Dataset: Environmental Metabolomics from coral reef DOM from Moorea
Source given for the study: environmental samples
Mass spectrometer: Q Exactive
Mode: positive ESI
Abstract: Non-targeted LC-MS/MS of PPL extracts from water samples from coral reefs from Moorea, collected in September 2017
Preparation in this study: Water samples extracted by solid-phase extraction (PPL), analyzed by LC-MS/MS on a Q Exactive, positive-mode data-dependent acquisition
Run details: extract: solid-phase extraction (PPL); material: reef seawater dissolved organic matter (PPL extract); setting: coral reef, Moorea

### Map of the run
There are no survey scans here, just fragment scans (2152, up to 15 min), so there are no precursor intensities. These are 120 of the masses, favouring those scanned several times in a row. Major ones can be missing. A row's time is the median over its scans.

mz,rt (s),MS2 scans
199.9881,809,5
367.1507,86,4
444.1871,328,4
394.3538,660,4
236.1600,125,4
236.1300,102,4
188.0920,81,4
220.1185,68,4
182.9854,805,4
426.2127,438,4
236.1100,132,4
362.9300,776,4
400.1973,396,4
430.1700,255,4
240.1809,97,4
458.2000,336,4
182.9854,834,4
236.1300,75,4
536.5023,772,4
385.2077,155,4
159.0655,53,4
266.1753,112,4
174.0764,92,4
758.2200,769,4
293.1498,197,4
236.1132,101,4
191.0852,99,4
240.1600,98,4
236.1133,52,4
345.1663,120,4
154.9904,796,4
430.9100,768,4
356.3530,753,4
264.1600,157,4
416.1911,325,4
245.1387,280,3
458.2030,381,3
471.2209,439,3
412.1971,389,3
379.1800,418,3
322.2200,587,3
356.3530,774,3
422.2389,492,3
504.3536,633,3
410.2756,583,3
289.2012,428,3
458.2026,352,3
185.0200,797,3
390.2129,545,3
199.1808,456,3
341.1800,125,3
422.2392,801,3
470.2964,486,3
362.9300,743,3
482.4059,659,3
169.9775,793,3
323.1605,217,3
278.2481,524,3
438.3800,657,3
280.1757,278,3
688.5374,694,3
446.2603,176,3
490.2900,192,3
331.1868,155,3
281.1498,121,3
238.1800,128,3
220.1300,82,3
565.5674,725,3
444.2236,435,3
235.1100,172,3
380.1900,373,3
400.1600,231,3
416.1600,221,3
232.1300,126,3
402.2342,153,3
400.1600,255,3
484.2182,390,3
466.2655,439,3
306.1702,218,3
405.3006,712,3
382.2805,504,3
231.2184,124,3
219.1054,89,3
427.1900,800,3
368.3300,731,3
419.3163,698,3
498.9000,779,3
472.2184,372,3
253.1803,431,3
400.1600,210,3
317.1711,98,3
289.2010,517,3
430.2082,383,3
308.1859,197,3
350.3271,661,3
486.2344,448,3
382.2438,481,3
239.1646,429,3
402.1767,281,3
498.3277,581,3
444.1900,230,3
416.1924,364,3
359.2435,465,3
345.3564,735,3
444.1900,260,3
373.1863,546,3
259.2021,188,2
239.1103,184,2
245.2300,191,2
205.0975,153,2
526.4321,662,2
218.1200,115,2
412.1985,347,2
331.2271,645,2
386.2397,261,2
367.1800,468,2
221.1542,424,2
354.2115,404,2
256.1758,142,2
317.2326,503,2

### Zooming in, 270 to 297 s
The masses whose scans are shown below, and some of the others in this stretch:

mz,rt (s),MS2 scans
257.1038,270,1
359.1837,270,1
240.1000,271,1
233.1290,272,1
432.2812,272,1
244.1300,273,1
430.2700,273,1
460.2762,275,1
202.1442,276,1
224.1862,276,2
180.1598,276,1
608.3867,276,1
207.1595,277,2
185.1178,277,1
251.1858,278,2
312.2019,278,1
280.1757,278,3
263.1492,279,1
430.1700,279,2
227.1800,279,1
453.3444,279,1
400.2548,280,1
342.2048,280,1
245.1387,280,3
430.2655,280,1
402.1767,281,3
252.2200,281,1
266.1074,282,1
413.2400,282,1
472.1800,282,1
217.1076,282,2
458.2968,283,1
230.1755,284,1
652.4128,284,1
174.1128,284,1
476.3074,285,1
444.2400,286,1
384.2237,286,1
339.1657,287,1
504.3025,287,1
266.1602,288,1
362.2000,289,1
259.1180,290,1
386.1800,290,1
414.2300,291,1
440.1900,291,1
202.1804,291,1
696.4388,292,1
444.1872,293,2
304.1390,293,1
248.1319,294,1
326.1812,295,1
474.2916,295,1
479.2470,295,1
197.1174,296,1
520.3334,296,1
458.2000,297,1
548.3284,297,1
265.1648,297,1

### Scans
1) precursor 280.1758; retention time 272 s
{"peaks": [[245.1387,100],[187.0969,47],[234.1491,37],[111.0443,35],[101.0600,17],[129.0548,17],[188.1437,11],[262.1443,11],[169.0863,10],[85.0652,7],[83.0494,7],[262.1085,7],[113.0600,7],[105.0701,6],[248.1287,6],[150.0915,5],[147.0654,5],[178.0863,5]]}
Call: Probably not a sample metabolite as such: magnesium adduct ion, MgC14H26NO3+. (p = 0.67)

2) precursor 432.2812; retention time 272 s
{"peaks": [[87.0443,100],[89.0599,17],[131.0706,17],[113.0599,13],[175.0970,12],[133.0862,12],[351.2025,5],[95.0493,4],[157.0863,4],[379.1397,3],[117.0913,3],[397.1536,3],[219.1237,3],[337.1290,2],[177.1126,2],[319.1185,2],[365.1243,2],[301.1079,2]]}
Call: Likely Nonaethylene glycol, OCCOCCOCCOCCOCCOCCOCCOCCOCCO (C18H38O10, [M+NH4]+). (p = 0.78).
Candidates for C18H38O10 [M+NH4]+, with the chance of each: Nonaethylene glycol, OCCOCCOCCOCCOCCOCCOCCOCCOCCO (78%); not listed (22%)
Peak assignments: 87.0443 C4H7O2+; 89.0599 C4H9O2+ (*CCOCCO); 95.0493 C6H7O+; 113.0599 C6H9O2+; 131.0706 C6H11O3+; 133.0862 C6H13O3+ (*CCOCCOCCO); 175.0970 C8H15O4+; 351.2025 C16H31O8+

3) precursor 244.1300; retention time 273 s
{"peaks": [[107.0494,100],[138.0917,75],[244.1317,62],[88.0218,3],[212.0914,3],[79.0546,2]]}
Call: By mass alone: 138.0917 C8H12NO+, 107.0494 C7H7O+. Ranked ion formulas (unconfirmed): C10H18N3O4+ 0.37. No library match.

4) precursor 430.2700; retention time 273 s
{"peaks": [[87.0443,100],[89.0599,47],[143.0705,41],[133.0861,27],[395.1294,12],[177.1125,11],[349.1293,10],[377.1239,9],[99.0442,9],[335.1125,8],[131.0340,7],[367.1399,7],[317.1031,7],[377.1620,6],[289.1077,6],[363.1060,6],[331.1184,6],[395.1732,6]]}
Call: By mass alone: 143.0705 C7H11O3+, 133.0861 C6H13O3+, 131.0340 C5H7O4+, 99.0442 C5H7O2+, 89.0599 C4H9O2+, 87.0443 C4H7O2+. Often a marker: 133.0861 (polyethylene glycol unit), 89.0599 (polyethylene glycol unit); isomers are possible. No confident formula. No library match.

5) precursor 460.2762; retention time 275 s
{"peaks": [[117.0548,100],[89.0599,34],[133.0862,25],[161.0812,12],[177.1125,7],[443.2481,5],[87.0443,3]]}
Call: Likely COC(=O)COCCOCCOCCOCCOCCOCCOCCOCCO (C19H38O11, [M+NH4]+). (p = 0.74).
Candidates for C19H38O11 [M+NH4]+, with the chance of each: COC(=O)COCCOCCOCCOCCOCCOCCOCCOCCO (74%); O=C(O)CCOCCOCCOCCOCCOCCOCCOCCOCCO (5%); not listed (21%)
Peak assignments: 89.0599 C4H9O2+ (*CCOCCO); 117.0548 C5H9O3+; 133.0862 C6H13O3+ (*CCOCCOCCO); 161.0812 C7H13O4+; 177.1125 C8H17O4+ (*CCOCCOCCOCCO); 443.2481 C19H39O11+ (NH3 lost)

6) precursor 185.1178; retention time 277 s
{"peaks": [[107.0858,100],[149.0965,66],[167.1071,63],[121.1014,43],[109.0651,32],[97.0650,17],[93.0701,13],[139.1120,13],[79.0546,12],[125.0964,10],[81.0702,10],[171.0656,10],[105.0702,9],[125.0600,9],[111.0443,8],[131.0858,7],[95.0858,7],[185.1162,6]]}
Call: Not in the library, but it fragments like Loliolide (CC1(C)CC(O)CC2(C)OC(=O)C=C12) offset by -12.0000 = -C. Likely C10H16O3, observed as [M+H]+. The formula is firmer than the structure.
Peak assignments: 79.0546 C6H7+; 81.0702 C6H9+; 93.0701 C7H9+ (C3H8O3 lost); 95.0858 C7H11+ (C3H6O3 lost); 97.0650 C6H9O+ (C4H8O2 lost); 105.0702 C8H9+; 107.0858 C8H11+ (C2H6O3 lost); 109.0651 C7H9O+ (C3H8O2 lost); 111.0443 C6H7O2+ (C4H10O lost); 121.1014 C9H13+ (CH2O2 + H2O lost); 125.0600 C7H9O2+ (C3H8O lost); 125.0964 C8H13O+ (C2H4O2 lost); 131.0858 C10H11+ (3 H2O lost); 139.1120 C9H15O+ (CH2O2 lost); 149.0965 C10H13O+ (2 H2O lost); 167.1071 C10H15O2+ (H2O lost); 185.1162 precursor

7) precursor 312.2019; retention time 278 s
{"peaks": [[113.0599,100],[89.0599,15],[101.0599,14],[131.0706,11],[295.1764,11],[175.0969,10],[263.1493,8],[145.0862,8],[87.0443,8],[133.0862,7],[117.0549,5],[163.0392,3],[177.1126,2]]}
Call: Likely formula C13H26O7 ([M+NH4]+, ion C13H30NO7+). This scan alone may not settle the call. (p = 0.78).
Peak assignments: 87.0443 C4H7O2+; 89.0599 C4H9O2+; 101.0599 C5H9O2+; 113.0599 C6H9O2+; 117.0549 C5H9O3+; 131.0706 C6H11O3+; 133.0862 C6H13O3+; 145.0862 C7H13O3+; 263.1493 C12H23O6+; 295.1764 C13H27O7+ (NH3 lost)

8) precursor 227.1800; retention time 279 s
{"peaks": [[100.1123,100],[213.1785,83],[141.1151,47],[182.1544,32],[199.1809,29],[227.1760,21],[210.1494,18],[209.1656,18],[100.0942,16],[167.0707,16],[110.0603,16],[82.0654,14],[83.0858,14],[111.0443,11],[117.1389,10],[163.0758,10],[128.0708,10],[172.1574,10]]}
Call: By mass alone: 83.0858 C6H11+. No confident formula. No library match.

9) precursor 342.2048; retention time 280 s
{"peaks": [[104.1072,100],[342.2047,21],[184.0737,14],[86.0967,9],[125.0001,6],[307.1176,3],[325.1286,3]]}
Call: Likely formula C14H32NO6P ([M+H]+, ion C14H33NO6P+). (p = 0.81).
Candidates, with the chance of each: CCCCCCOCC(O)COP(=O)([O-])OCC[N+](C)(C)C as [M+H]+ (in silico) (14%); CCCOCC(COP(=O)(O)OCC[N+](C)(C)C)OCCC as [M+H]+ (5%); CCCCCCOC(CO)COP(=O)([O-])OCC[N+](C)(C)C as [M+H]+ (in silico) (3%); not listed (78%)
Peak assignments: 86.0967 C5H12N+; 104.1072 C5H14NO+; 125.0001 C2H6O4P+; 184.0737 C5H15NO4P+; 342.2047 precursor

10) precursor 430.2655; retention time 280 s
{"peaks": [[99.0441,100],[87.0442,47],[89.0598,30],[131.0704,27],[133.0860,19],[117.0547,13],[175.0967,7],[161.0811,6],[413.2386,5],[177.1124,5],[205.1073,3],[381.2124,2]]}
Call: Tentatively COC(=O)CCOCCOCCOCCOCCOCCOCCOCCO or a related isomer (C18H36O10, [M+NH4]+). (p = 0.51).
Candidates for C18H36O10 [M+NH4]+, with the chance of each: COC(=O)CCOCCOCCOCCOCCOCCOCCOCCO (27%); not listed (73%)
Peak assignments: 87.0442 C4H7O2+; 89.0598 C4H9O2+; 99.0441 C5H7O2+; 117.0547 C5H9O3+; 131.0704 C6H11O3+; 133.0860 C6H13O3+; 161.0811 C7H13O4+; 175.0967 C8H15O4+; 177.1124 C8H17O4+; 413.2386 C18H37O10+ (NH3 lost)

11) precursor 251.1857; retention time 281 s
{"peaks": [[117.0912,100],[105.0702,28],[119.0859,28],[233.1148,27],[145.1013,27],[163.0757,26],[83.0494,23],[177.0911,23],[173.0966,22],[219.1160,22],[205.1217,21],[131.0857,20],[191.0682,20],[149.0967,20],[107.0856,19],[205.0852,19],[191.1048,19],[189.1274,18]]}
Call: By mass alone: 117.0912 C6H13O2+. Ranked ion formulas (unconfirmed): C12H27O5+ 0.37. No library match.

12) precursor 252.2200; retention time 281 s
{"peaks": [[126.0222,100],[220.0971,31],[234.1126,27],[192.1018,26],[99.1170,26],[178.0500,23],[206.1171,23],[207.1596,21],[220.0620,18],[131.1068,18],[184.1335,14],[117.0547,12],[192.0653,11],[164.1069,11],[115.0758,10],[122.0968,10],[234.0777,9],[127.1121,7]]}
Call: No confident formula. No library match.

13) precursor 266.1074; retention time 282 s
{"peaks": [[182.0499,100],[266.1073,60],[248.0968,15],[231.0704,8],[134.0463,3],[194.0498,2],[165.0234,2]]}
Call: Likely CSc1nc(NCC=C(C)CO)c2[nH]cnc2n1 (C11H15N5OS, [M+H]+). (p = 0.80). Class: Imidazopyrimidines.
Candidates for C11H15N5OS [M+H]+, with the chance of each: CSc1nc(NCC=C(C)CO)c2[nH]cnc2n1 (80%); not listed (20%)
Peak assignments: 182.0499 C6H8N5S+ (*Nc1nc(SC)nc2nc[nH]c12); 231.0704 C11H11N4S+ (H2O + NH3 lost); 248.0968 C11H14N5S+ (H2O lost); 266.1073 precursor

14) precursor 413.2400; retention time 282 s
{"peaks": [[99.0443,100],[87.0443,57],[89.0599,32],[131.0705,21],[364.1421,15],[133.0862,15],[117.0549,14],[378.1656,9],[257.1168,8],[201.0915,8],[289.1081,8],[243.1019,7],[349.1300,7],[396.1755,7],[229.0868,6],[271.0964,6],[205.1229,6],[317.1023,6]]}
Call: Comes out with scan 10, and the two masses fit one molecule, C18H36O10, as [M+NH4]+ there and [M+H]+ here. Tentatively COC(=O)CCOCCOCCOCCOCCOCCOCCOCCO or a related isomer (C18H36O10, [M+H]+). (p = 0.51).
Candidates for C18H36O10 [M+H]+, with the chance of each: COC(=O)CCOCCOCCOCCOCCOCCOCCOCCO (40%); not listed (60%)
Peak assignments: 87.0443 C4H7O2+; 89.0599 C4H9O2+; 99.0443 C5H7O2+; 117.0549 C5H9O3+; 131.0705 C6H11O3+; 133.0862 C6H13O3+; 201.0915 C13H13O2+; 205.1229 C13H17O2+

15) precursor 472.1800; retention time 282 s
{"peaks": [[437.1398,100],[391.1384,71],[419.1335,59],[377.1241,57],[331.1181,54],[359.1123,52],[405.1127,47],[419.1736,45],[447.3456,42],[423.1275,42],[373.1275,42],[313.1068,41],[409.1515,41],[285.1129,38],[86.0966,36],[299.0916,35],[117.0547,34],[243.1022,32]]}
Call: Ion formula C21H30NO11+; adduct and structure open. (p = 1.00).
Peak assignments: 117.0547 C5H9O3+; 243.1022 C15H15O3+; 313.1068 C18H17O5+; 331.1181 C18H19O6+; 359.1123 C19H19O7+; 373.1275 C20H21O7+; 377.1241 C19H21O8+; 391.1384 C20H23O8+; 419.1335 C21H23O9+ (2 H2O + NH3 lost)

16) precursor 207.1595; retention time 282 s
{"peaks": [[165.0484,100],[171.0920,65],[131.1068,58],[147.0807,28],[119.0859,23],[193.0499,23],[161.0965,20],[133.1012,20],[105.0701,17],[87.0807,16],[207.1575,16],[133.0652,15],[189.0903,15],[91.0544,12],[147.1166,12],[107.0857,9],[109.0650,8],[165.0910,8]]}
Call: Ion formula C10H23O4+; adduct and structure open. This scan alone may not settle the call. Some main peaks are unassigned, so the spectrum may be mixed.

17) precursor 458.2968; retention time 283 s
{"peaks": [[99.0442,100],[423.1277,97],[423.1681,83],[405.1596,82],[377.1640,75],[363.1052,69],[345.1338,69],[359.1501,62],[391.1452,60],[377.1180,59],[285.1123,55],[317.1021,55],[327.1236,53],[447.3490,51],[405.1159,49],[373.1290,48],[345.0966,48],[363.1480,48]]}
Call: Ion formula C20H44NO10+; adduct and structure open. This scan alone may not settle the call. Some main peaks are unassigned, so the spectrum may be mixed.

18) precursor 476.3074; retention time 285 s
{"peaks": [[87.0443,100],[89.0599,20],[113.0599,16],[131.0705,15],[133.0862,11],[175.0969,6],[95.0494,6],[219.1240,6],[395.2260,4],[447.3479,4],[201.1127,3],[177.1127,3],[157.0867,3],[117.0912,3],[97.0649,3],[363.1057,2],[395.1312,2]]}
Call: Likely decaethylene glycol, OCCOCCOCCOCCOCCOCCOCCOCCOCCOCCO (C20H42O11, [M+NH4]+). (p = 0.72).
Candidates for C20H42O11 [M+NH4]+, with the chance of each: decaethylene glycol, OCCOCCOCCOCCOCCOCCOCCOCCOCCOCCO (72%); COC(COCCOCCOCCOCCOCCOCCOCCOCCO)OC (3%); not listed (25%)
Peak assignments: 87.0443 C4H7O2+; 89.0599 C4H9O2+ (*CCOCCO); 95.0494 C6H7O+; 113.0599 C6H9O2+; 131.0705 C6H11O3+; 133.0862 C6H13O3+ (*CCOCCOCCO); 175.0969 C8H15O4+; 219.1240 C10H19O5+

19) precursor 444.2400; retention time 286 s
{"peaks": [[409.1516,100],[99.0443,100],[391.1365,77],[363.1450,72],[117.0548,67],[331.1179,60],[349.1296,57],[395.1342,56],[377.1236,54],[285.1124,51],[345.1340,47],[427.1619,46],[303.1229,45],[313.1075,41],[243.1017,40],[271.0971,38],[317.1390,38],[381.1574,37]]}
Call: By mass alone: 117.0548 C5H9O3+, 99.0443 C5H7O2+. No confident formula. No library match.

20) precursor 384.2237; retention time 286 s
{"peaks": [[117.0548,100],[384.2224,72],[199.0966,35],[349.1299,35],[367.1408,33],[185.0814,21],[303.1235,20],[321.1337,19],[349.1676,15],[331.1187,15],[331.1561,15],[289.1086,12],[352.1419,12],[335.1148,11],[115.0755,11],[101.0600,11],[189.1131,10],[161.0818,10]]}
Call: Likely formula C16H30O9 ([M+NH4]+, ion C16H34NO9+).

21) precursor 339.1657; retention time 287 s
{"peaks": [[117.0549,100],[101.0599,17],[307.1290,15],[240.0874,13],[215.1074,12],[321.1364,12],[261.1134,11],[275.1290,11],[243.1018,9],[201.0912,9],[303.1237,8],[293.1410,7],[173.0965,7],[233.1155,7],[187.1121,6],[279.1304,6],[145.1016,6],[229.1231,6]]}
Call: Tentative composition C14H27O9+. Another ion of the same compound would help confirm this. (p = 0.77).
Peak assignments: 101.0599 C5H9O2+; 117.0549 C5H9O3+; 145.1016 C11H13+; 173.0965 C12H13O+; 187.1121 C13H15O+

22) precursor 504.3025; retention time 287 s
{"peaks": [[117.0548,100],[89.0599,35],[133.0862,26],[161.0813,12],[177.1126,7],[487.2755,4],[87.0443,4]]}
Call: Likely COC(=O)COCCOCCOCCOCCOCCOCCOCCOCCOCCO (C21H42O12, [M+NH4]+). (p = 0.78). Class: Carboxylic acids and derivatives.
Candidates for C21H42O12 [M+NH4]+, with the chance of each: COC(=O)COCCOCCOCCOCCOCCOCCOCCOCCOCCO (78%); not listed (22%)
Peak assignments: 89.0599 C4H9O2+ (*CCOCCO); 117.0548 C5H9O3+; 133.0862 C6H13O3+ (*CCOCCOCCO); 161.0813 C7H13O4+; 177.1126 C8H17O4+ (*CCOCCOCCOCCO); 487.2755 C21H43O12+ (NH3 lost)

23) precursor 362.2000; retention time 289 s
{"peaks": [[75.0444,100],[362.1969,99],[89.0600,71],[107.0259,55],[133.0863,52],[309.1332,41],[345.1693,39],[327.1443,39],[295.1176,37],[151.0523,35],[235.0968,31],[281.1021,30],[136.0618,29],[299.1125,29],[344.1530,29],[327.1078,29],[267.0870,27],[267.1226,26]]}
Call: By mass alone: 136.0618 C5H6N5+, 133.0863 C6H13O3+, 89.0600 C4H9O2+, 75.0444 C3H7O2+. Often a marker: 136.0618 (protonated adenine), 133.0863 (polyethylene glycol unit), 89.0600 (polyethylene glycol unit); isomers are possible. No confident formula. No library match.

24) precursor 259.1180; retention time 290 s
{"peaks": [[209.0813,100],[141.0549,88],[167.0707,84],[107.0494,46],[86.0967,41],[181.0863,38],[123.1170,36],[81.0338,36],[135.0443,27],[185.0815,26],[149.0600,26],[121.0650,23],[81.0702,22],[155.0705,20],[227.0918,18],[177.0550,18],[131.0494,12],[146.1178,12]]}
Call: Mass differences fit CH4O to 227.0918. By mass alone: 167.0707 C9H11O3+, 155.0705 C8H11O3+, 141.0549 C7H9O3+, 123.1170 C9H15+, 121.0650 C8H9O+, 107.0494 C7H7O+, 86.0967 C5H12N+, 81.0702 C6H9+, 81.0338 C5H5O+. Often a marker: 86.0967 (leucine or isoleucine immonium); isomers are possible. No confident formula. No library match.

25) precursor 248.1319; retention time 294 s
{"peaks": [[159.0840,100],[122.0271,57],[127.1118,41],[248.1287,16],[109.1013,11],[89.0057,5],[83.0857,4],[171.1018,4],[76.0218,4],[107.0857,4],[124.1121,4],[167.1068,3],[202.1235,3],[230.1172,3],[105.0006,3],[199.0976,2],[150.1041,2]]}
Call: Likely formula C11H21NO3S ([M+H]+, ion C11H22NO3S+). (p = 0.96).
Candidates for C11H21NO3S [M+H]+, with the chance of each: CCCCCC(=O)CCSCC(N)C(=O)O (in silico) (10%); not listed (90%)
Peak assignments: 83.0857 C6H11+; 89.0057 C3H5OS+; 109.1013 C8H13+; 122.0271 C3H8NO2S+; 127.1118 C8H15O+; 159.0840 C8H15OS+ (C3H7NO2 lost); 171.1018 C9H15O3+ (C2H7NS lost)

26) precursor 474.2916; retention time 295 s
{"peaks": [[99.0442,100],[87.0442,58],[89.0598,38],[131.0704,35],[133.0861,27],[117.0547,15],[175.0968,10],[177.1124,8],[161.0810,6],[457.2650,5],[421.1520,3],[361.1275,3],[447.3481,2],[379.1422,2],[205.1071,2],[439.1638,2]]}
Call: Tentatively COC(=O)CCOCCOCCOCCOCCOCCOCCOCCOCCO or a related isomer (C20H40O11, [M+NH4]+). (p = 0.51).
Candidates for C20H40O11 [M+NH4]+, with the chance of each: COC(=O)CCOCCOCCOCCOCCOCCOCCOCCOCCO (16%); not listed (84%)
Peak assignments: 87.0442 C4H7O2+; 89.0598 C4H9O2+; 99.0442 C5H7O2+; 117.0547 C5H9O3+; 131.0704 C6H11O3+; 133.0861 C6H13O3+; 161.0810 C7H13O4+; 175.0968 C8H15O4+; 177.1124 C8H17O4+; 457.2650 C20H41O11+ (NH3 lost)

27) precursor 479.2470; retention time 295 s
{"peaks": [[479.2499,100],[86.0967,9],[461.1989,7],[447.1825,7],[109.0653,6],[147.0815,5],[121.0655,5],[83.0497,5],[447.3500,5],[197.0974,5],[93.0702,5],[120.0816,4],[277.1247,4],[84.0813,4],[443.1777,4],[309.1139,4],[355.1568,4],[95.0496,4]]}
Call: Elutes with scan 26, and the two masses fit one molecule, C20H40O11, as [M+NH4]+ there and [M+Na]+ here. From this scan alone: By mass alone: 121.0655 C8H9O+, 109.0653 C7H9O+, 95.0496 C6H7O+, 93.0702 C7H9+, 86.0967 C5H12N+, 84.0813 C5H10N+, 83.0497 C5H7O+. Often a marker: 86.0967 (leucine or isoleucine immonium), 84.0813 (lysine or pipecolate immonium); isomers are possible. No confident formula. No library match.

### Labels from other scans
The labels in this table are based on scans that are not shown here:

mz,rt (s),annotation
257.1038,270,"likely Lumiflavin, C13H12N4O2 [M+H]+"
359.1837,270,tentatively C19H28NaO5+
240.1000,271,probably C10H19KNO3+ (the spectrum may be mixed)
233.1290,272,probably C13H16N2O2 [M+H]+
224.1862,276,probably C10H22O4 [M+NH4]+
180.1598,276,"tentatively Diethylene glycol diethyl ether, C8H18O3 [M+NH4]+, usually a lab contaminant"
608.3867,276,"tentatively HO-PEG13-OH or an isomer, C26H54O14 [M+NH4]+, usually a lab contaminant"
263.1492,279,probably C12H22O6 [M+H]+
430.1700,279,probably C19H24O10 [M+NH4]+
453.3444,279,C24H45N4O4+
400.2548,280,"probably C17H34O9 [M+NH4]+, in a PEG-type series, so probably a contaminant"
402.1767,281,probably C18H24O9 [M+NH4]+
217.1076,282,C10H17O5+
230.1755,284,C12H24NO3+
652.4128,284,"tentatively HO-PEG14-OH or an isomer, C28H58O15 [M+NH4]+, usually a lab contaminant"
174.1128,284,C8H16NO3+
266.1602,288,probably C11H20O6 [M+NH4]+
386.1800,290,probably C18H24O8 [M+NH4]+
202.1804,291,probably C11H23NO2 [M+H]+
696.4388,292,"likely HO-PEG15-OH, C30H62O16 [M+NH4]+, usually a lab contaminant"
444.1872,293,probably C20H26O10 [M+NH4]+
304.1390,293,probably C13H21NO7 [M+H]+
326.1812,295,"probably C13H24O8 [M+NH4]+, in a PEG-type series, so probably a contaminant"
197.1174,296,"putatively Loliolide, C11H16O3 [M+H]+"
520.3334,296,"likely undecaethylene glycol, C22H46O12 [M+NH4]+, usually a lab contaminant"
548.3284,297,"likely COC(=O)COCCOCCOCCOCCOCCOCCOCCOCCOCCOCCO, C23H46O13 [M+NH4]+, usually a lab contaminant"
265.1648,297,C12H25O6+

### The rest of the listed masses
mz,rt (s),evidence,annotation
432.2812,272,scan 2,"likely Nonaethylene glycol, C18H38O10 [M+NH4]+, usually a lab contaminant"
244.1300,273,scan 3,no label
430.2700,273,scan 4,no label
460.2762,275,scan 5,"likely COC(=O)COCCOCCOCCOCCOCCOCCOCCOCCO, C19H38O11 [M+NH4]+, usually a lab contaminant"
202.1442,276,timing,probably [M+NH4]+ of the molecule that gives 185.1178 (C10H16O3)
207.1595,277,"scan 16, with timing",probably [M+H]+ of the molecule that gives 224.1862 (C10H22O4)
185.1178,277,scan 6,probably C10H16O3 [M+H]+
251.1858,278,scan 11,no label
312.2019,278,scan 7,probably C13H26O7 [M+NH4]+
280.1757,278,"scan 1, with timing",probably [M+NH4]+ of the molecule that gives 263.1492 (C12H22O6)
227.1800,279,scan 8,no label
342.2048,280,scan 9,probably C14H32NO6P [M+H]+
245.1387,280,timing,probably [M+H-H2O]+ of the molecule that gives 263.1492 (C12H22O6)
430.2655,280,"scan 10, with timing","probably [M+NH4]+ of the molecule that gives 413.2400 (tentatively COC(=O)CCOCCOCCOCCOCCOCCOCCOCCO or an isomer), usually a lab contaminant"
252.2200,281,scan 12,no label
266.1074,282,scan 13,"likely CSc1nc(NCC=C(C)CO)c2[nH]cnc2n1, C11H15N5OS [M+H]+"
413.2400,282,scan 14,"tentatively COC(=O)CCOCCOCCOCCOCCOCCOCCOCCO or an isomer, C18H36O10 [M+H]+, usually a lab contaminant"
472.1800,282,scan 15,C21H30NO11+
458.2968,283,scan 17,probably C20H44NO10+ (the spectrum may be mixed)
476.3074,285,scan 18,"likely decaethylene glycol, C20H42O11 [M+NH4]+, usually a lab contaminant"
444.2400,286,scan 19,no label
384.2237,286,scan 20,probably C16H30O9 [M+NH4]+
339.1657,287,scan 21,tentatively C14H27O9+
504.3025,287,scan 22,"likely COC(=O)COCCOCCOCCOCCOCCOCCOCCOCCOCCO, C21H42O12 [M+NH4]+, usually a lab contaminant"
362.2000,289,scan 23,no label
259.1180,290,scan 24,no label
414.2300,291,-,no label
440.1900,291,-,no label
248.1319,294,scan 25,probably C11H21NO3S [M+H]+
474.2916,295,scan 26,"tentatively COC(=O)CCOCCOCCOCCOCCOCCOCCOCCOCCO or an isomer, C20H40O11 [M+NH4]+, usually a lab contaminant"
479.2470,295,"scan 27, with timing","probably [M+Na]+ of the molecule that gives 474.2916 (tentatively COC(=O)CCOCCOCCOCCOCCOCCOCCOCCOCCO or an isomer), usually a lab contaminant"
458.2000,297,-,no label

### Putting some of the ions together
- At 276 s, 2 masses probably come from one molecule, C10H22O4: 224.1862 [M+NH4]+ and 207.1595 [M+H]+.
- At 277 s, 2 masses probably come from one molecule, C10H16O3: 185.1178 [M+H]+ and 202.1442 [M+NH4]+.
- At 279 s, 3 masses probably come from one molecule, C12H22O6: 263.1492 [M+H]+, 280.1757 [M+NH4]+ and 245.1387 [M+H-H2O]+.
- At 282 s, 2 masses probably come from one molecule, tentatively COC(=O)CCOCCOCCOCCOCCOCCOCCOCCO or an isomer (C18H36O10), usually a lab contaminant: 413.2400 [M+H]+ and 430.2655 [M+NH4]+.
- At 295 s, 2 masses probably come from one molecule, tentatively COC(=O)CCOCCOCCOCCOCCOCCOCCOCCOCCO or an isomer (C20H40O11), usually a lab contaminant: 474.2916 [M+NH4]+ and 479.2470 [M+Na]+.